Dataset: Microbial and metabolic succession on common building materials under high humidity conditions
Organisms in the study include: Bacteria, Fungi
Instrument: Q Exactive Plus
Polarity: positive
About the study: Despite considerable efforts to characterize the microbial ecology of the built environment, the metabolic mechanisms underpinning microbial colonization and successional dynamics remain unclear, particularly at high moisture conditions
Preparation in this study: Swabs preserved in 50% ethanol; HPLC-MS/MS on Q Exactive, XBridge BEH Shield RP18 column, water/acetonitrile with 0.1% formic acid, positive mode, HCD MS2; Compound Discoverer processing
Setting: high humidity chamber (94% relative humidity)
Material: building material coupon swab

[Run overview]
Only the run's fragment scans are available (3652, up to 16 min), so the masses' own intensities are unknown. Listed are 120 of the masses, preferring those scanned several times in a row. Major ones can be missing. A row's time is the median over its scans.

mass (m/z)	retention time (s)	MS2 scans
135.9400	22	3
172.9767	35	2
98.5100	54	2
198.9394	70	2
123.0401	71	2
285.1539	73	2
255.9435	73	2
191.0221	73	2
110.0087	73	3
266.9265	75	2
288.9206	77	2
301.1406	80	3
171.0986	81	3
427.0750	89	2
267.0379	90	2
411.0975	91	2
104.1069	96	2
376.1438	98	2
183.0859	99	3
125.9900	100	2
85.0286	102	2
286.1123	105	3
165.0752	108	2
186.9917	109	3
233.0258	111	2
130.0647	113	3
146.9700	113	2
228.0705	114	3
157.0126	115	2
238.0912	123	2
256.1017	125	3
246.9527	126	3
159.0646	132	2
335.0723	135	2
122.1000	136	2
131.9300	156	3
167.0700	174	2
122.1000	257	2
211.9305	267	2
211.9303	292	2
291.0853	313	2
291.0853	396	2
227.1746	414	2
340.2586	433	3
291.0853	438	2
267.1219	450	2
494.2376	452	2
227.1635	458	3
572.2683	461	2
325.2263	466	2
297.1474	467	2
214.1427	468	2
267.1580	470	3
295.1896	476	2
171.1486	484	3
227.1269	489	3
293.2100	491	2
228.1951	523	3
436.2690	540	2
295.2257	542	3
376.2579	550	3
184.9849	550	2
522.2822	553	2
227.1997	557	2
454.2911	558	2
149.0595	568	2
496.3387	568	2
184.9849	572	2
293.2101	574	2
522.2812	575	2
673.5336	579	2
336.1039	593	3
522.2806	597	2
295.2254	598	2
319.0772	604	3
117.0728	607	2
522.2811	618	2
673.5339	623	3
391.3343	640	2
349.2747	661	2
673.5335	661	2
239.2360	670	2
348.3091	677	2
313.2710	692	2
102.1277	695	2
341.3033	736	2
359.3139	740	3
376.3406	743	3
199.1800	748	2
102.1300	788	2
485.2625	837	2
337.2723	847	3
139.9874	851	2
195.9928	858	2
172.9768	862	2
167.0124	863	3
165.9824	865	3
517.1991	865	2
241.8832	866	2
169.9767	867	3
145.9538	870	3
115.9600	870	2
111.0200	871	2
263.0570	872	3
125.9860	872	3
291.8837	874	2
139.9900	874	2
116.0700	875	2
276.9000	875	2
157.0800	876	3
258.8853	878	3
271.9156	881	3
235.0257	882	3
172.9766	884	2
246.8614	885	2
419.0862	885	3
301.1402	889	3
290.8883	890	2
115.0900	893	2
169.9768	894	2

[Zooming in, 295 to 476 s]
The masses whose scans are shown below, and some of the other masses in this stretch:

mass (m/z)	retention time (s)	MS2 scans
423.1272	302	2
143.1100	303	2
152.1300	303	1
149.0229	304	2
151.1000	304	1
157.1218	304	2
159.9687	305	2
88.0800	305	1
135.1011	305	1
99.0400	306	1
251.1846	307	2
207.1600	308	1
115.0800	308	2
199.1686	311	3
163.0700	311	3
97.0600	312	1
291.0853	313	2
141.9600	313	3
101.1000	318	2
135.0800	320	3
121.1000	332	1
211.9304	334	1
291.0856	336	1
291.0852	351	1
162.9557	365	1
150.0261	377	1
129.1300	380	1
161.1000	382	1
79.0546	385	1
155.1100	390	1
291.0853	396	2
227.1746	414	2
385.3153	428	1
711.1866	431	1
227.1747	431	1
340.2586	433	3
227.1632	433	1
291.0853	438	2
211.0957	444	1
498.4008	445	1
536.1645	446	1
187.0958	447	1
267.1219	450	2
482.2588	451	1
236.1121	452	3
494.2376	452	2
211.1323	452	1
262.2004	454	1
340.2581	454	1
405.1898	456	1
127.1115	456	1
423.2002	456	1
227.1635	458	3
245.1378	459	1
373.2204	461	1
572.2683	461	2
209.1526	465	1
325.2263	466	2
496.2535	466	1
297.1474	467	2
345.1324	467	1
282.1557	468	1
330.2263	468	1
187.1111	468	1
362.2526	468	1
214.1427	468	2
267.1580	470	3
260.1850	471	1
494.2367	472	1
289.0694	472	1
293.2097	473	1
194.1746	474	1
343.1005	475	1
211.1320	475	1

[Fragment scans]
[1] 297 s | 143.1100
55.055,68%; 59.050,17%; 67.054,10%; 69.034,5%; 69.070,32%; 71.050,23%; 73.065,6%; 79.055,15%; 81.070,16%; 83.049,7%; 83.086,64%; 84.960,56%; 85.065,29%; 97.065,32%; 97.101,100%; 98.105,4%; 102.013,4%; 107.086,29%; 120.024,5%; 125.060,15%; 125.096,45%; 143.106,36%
No confident match or formula.

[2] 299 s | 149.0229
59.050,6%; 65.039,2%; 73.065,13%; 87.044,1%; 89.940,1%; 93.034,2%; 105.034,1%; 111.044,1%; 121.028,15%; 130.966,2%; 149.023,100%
Ion formula C8H5O3+; adduct and structure open.

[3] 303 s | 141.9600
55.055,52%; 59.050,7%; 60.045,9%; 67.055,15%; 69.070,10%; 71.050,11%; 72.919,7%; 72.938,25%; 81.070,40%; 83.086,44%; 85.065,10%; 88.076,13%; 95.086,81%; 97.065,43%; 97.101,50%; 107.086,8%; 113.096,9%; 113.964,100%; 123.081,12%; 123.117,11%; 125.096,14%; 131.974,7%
No confident match or formula.

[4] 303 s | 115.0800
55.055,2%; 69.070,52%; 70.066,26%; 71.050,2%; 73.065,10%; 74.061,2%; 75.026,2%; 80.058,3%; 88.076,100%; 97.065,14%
No confident match or formula.

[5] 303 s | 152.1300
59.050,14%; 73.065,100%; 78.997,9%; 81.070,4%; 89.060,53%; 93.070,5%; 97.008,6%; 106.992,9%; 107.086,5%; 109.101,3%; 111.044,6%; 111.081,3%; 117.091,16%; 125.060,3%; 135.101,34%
By mass alone: 107.086 C8H11+.

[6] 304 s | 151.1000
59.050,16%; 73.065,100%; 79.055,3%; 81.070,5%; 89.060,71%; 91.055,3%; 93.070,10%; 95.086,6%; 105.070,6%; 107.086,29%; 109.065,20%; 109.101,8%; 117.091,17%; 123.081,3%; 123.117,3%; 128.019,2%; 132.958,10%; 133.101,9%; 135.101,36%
By mass alone: 109.101 C8H13+, 107.086 C8H11+, 105.070 C8H9+, 95.086 C7H11+, 93.070 C7H9+, 81.070 C6H9+.

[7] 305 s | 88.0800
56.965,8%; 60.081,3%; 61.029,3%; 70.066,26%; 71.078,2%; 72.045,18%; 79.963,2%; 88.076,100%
No annotation.

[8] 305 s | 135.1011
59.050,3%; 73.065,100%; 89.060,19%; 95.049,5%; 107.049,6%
[M+H]+ of C6H14O3, probably 2-(2-Ethoxyethoxy)ethanol, CCOCCOCCO. Class: Organooxygen compounds.
Peaks: 89.060 = C4H9O2+ | 73.065 = C4H9O+ from *CCOCC
Chance of each structure for C6H14O3 [M+H]+: 2-(2-Ethoxyethoxy)ethanol, CCOCCOCCO: 0.80 | not listed: 0.20

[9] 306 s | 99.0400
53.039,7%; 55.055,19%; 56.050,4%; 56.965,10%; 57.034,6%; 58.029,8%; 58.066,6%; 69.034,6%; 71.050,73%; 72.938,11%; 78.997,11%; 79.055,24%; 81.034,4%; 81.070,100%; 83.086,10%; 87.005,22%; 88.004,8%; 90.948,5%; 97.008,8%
No annotation.

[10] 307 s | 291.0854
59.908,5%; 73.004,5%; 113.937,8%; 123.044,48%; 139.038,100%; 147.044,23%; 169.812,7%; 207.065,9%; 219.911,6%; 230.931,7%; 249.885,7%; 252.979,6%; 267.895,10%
[M+H]+ of C15H14O6, probably epicatechin, Oc1cc(O)c2c(c1)OC(c1ccc(O)c(O)c1)C(O)C2.
Peaks: 207.065 = C11H11O4+ | 147.044 = C9H7O2+ | 139.038 = C7H7O3+ | 123.044 = C7H7O2+
Chance of each structure for C15H14O6 [M+H]+: epicatechin, Oc1cc(O)c2c(c1)OC(c1ccc(O)c(O)c1)C(O)C2: 0.80 | not listed: 0.20

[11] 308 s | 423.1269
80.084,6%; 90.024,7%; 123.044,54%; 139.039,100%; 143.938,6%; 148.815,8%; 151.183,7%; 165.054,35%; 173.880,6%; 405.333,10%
[M+H]+ of C20H22O10; a weak lead is Oc1ccc(C2Oc3cc(OC4OCC(O)C(O)C4O)cc(O)c3CC2O)cc1O or something close to it.
Peaks: 165.054 = C9H9O3+ | 139.039 = C7H7O3+ | 123.044 = C7H7O2+

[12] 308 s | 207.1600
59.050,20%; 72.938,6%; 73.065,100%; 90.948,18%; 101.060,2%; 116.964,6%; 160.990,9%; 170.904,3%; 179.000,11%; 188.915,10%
Ion C10H23O4+, likely [M+H]+ of C10H22O4; structure open. A better scan would help confirm this.
Peaks: 73.065 = C4H9O+ | 59.050 = C3H7O+
Chance of each structure for C10H22O4 [M+H]+: COCC(C)OCC(C)OCC(C)O: 0.30 | 2-[2-(2-methoxypropoxy)propoxy]propan-1-ol, COC(C)COC(C)COC(C)CO: 0.06 | 1-[2-(2-methoxypropoxy)propoxy]propan-2-ol, COC(C)COC(C)COCC(C)O: 0.03 | not listed: 0.61

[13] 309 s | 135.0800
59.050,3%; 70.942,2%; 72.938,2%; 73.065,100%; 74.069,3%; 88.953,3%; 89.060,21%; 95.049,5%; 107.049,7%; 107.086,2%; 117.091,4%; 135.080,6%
Ion formula C9H11O+; adduct and structure open.

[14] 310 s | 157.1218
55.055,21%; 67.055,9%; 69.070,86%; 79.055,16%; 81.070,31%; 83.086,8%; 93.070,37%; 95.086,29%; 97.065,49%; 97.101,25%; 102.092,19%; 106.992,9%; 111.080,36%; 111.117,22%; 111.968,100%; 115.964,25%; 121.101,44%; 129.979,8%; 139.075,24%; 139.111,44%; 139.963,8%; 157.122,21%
Ion C9H17O2+, likely [M+H]+ of C9H16O2; structure open.
Peaks: 157.122 = C9H17O2+ precursor | 139.111 = C9H15O+ | 121.101 = C9H13+ | 111.117 = C8H15+ | 111.080 = C7H11O+ | 97.101 = C7H13+ | 97.065 = C6H9O+ | 95.086 = C7H11+ | 93.070 = C7H9+ | 83.086 = C6H11+ | 81.070 = C6H9+ | 79.055 = C6H7+ | 69.070 = C5H9+ | 67.055 = C5H7+ | 55.055 = C4H7+
Chance of each structure for C9H16O2 [M+H]+: Delta-nonalactone, CCCCC1CCCC(=O)O1: 0.11 | Hept-trans-2-en-1-yl acetate, CCCCC=CCOC(C)=O: 0.07 | Allyl hexanoate, C=CCOC(=O)CCCCC: 0.07 | hex-2-en-1-yl propanoate, CCCC=CCOC(=O)CC: 0.04 | not listed: 0.71

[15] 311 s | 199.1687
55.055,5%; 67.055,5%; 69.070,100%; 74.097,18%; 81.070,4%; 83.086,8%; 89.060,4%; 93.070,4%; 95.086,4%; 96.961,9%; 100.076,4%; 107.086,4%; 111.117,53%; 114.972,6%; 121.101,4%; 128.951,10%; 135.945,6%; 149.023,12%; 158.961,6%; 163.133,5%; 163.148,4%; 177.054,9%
Ion C12H23O2+, likely [M+H]+ of C12H22O2; structure open.
Peaks: 111.117 = C8H15+ | 95.086 = C7H11+ | 83.086 = C6H11+ | 69.070 = C5H9+ | 67.055 = C5H7+ | 55.055 = C4H7+

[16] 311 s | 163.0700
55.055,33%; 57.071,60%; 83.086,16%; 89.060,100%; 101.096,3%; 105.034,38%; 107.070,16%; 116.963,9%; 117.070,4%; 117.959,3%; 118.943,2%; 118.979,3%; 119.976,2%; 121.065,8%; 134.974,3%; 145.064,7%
By mass alone: 107.070 C4H11O3+, 89.060 C4H9O2+. Possible markers: 89.060 (polyethylene glycol unit).

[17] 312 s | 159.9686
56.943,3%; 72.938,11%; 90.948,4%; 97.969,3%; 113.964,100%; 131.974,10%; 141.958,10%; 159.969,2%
Reads as inorganic or metal-containing ion.

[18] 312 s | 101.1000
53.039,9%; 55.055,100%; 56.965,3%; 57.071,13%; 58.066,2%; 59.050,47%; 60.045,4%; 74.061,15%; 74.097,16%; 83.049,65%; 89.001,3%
Unassigned.

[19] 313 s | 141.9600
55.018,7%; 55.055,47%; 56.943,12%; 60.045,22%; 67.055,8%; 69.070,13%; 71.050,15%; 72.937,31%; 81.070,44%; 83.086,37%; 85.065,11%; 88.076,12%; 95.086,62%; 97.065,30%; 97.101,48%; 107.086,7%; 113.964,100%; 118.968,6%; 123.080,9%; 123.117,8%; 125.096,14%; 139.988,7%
No annotation.

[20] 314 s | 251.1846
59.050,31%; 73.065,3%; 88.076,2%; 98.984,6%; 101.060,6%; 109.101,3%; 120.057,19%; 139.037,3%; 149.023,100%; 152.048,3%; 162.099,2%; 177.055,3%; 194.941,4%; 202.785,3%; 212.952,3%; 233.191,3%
By mass alone: 59.050 C3H7O+.

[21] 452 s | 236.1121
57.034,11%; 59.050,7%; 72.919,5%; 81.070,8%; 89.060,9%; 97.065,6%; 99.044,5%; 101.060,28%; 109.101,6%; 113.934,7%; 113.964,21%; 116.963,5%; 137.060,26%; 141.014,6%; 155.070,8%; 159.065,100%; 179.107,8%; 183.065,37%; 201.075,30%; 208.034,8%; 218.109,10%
Ion C9H18NO6+, likely [M+NH4]+ of C9H14O6; structure open.
Peaks: 201.075 = C9H13O5+ | 183.065 = C9H11O4+ | 159.065 = C7H11O4+ | 155.070 = C8H11O3+ | 137.060 = C8H9O2+ | 109.101 = C8H13+ | 101.060 = C5H9O2+ | 99.044 = C5H7O2+ | 97.065 = C6H9O+ | 89.060 = C4H9O2+ | 81.070 = C6H9+ | 59.050 = C3H7O+ | 57.034 = C3H5O+
Chance of each structure for C9H14O6 [M+NH4]+: triacetin, CC(=O)OCC(COC(C)=O)OC(C)=O: 0.23 | not listed: 0.77

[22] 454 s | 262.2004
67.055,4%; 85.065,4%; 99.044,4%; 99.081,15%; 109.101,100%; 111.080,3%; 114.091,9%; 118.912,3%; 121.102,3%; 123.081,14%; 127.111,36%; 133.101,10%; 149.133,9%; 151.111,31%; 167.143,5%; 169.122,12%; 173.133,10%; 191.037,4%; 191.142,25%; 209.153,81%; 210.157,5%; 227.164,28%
Ion C13H28NO4+, likely [M+NH4]+ of C13H24O4; structure open.
Peaks: 227.164 = C13H23O3+ | 209.153 = C13H21O2+ | 191.142 = C13H19O+ | 173.133 = C13H17+ | 169.122 = C10H17O2+ | 167.143 = C11H19O+ | 151.111 = C10H15O+ | 149.133 = C11H17+ | 133.101 = C10H13+ | 127.111 = C8H15O+ | 123.081 = C8H11O+ | 109.101 = C8H13+ | 99.081 = C6H11O+ | 99.044 = C5H7O2+ | 85.065 = C5H9O+ | 67.055 = C5H7+
Chance of each structure for C13H24O4 [M+NH4]+: CC(=O)CCC(O)C1(C)CCC(C(C)(C)O)O1: 0.11 | not listed: 0.89

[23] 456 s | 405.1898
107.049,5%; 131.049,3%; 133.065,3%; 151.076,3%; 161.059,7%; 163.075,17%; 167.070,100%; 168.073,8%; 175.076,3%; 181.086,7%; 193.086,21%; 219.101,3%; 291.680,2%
Ion formula C22H29O7+; adduct and structure open.
Peaks: 193.086 = C11H13O3+ | 181.086 = C10H13O3+ | 167.070 = C9H11O3+ | 163.075 = C10H11O2+ | 161.059 = C10H9O2+ | 107.049 = C7H7O+

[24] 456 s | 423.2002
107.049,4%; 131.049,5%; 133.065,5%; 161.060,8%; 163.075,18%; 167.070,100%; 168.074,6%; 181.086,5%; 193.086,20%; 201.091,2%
[M+H]+ of C22H30O8; best candidate, uncertain: 5,5'-Dimethoxysecoisolariciresinol, COc1cc(CC(CO)C(CO)Cc2cc(OC)c(O)c(OC)c2)cc(OC)c1O. Class: Dibenzylbutane lignans.
Peaks: 193.086 = C11H13O3+ | 181.086 = C10H13O3+ | 167.070 = C9H11O3+ | 163.075 = C10H11O2+ | 161.060 = C10H9O2+ | 133.065 = C9H9O+ | 131.049 = C9H7O+ | 107.049 = C7H7O+
Chance of each structure for C22H30O8 [M+H]+: 5,5'-Dimethoxysecoisolariciresinol, COc1cc(CC(CO)C(CO)Cc2cc(OC)c(O)c(OC)c2)cc(OC)c1O: 0.55 | COc1cc(CC(O)C(O)CC(O)CCc2cc(OC)c(O)c(OC)c2)ccc1O: 0.04 | not listed: 0.41

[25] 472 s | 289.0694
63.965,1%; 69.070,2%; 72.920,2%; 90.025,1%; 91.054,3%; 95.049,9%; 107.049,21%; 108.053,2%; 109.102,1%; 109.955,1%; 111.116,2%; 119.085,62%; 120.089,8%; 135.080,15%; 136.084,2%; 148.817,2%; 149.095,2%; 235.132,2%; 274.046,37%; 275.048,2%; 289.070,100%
Ion C15H13O6+, likely [M+H]+ of C15H12O6; structure open.

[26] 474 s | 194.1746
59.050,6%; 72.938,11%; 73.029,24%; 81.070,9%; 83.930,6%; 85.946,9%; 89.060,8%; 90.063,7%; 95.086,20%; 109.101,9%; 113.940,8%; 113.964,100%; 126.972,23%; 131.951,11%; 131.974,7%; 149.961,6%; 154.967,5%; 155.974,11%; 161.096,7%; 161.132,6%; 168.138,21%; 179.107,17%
Unassigned.

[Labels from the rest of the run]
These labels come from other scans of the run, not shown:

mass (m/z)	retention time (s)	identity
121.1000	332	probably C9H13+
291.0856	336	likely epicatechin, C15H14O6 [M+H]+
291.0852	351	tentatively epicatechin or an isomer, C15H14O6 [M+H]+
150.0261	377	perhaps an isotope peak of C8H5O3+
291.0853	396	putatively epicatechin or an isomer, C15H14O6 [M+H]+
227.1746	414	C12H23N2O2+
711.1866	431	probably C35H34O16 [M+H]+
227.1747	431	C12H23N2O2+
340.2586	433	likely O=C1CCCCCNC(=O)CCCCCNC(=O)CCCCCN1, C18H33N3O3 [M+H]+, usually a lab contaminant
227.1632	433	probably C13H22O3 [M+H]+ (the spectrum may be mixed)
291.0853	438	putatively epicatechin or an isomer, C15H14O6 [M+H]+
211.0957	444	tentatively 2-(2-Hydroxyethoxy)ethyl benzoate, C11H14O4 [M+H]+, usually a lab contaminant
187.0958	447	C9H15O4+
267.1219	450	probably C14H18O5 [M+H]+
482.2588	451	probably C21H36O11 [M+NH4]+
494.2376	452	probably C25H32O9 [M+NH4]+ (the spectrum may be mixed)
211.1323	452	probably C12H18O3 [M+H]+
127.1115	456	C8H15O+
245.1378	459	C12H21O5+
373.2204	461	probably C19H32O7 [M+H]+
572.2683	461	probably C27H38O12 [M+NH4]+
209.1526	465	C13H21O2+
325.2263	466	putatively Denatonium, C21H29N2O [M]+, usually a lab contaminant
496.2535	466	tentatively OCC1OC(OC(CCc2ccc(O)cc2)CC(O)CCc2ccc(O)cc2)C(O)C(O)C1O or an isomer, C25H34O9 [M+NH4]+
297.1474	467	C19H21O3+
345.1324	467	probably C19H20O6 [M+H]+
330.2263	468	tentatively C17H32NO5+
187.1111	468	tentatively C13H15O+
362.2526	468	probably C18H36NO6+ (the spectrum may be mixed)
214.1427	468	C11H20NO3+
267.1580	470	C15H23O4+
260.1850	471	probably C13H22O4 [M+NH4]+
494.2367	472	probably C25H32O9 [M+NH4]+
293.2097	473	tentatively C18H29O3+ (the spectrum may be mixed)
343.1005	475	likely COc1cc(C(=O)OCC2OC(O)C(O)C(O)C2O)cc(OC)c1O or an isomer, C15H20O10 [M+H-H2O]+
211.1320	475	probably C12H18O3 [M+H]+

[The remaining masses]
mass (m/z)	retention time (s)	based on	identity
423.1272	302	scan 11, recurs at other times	tentatively Oc1ccc(C2Oc3cc(OC4OCC(O)C(O)C4O)cc(O)c3CC2O)cc1O or an isomer, C20H22O10 [M+H]+ (perhaps background, or a peak's tail)
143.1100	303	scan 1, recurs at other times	unknown (perhaps background, or a peak's tail)
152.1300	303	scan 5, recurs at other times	unknown (perhaps background, or a peak's tail)
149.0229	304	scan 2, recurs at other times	probably C8H5O3+ (perhaps background, or a peak's tail)
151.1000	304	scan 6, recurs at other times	unknown (perhaps background, or a peak's tail)
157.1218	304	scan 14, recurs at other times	probably C9H16O2 [M+H]+ (perhaps background, or a peak's tail)
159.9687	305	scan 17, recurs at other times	probably an inorganic or metal-containing ion (perhaps background, or a peak's tail)
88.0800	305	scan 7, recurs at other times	unknown (perhaps background, or a peak's tail)
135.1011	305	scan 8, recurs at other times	likely 2-(2-Ethoxyethoxy)ethanol, C6H14O3 [M+H]+, usually a lab contaminant (perhaps background, or a peak's tail)
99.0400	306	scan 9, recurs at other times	unknown (perhaps background, or a peak's tail)
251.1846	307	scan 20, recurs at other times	unknown (perhaps background, or a peak's tail)
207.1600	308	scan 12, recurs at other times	probably C10H22O4 [M+H]+ (perhaps background, or a peak's tail)
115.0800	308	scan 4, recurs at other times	unknown (perhaps background, or a peak's tail)
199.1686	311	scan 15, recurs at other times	probably C12H22O2 [M+H]+ (perhaps background, or a peak's tail)
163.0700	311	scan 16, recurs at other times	unknown (perhaps background, or a peak's tail)
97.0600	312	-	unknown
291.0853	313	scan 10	likely epicatechin, C15H14O6 [M+H]+
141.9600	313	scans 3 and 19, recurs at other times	unknown (perhaps background, or a peak's tail)
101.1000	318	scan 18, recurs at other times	unknown (perhaps background, or a peak's tail)
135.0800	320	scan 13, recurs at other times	probably C9H11O+ (perhaps background, or a peak's tail)
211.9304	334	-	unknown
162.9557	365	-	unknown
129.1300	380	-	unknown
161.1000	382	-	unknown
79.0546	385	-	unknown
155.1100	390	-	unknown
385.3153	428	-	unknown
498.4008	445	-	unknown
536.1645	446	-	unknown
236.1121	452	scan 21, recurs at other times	probably C9H14O6 [M+NH4]+ (perhaps background, or a peak's tail)
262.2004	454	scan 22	probably C13H24O4 [M+NH4]+
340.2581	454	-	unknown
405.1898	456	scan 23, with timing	probably [M+H-H2O]+ of the molecule that gives 423.2002 (tentatively 5,5'-Dimethoxysecoisolariciresinol)
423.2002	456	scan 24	tentatively 5,5'-Dimethoxysecoisolariciresinol, C22H30O8 [M+H]+
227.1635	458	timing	probably [M+H-H2O]+ of the molecule that gives 262.2004 (C13H24O4)
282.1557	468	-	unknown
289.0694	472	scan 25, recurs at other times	probably C15H12O6 [M+H]+ (perhaps background, or a peak's tail)
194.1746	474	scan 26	unknown

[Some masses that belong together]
- At 454 s, 2 masses probably come from one molecule, C13H24O4: 262.2004 [M+NH4]+ and 227.1635 [M+H-H2O]+.
- At 456 s, 2 masses probably come from one molecule, tentatively 5,5'-Dimethoxysecoisolariciresinol (C22H30O8): 423.2002 [M+H]+ and 405.1898 [M+H-H2O]+.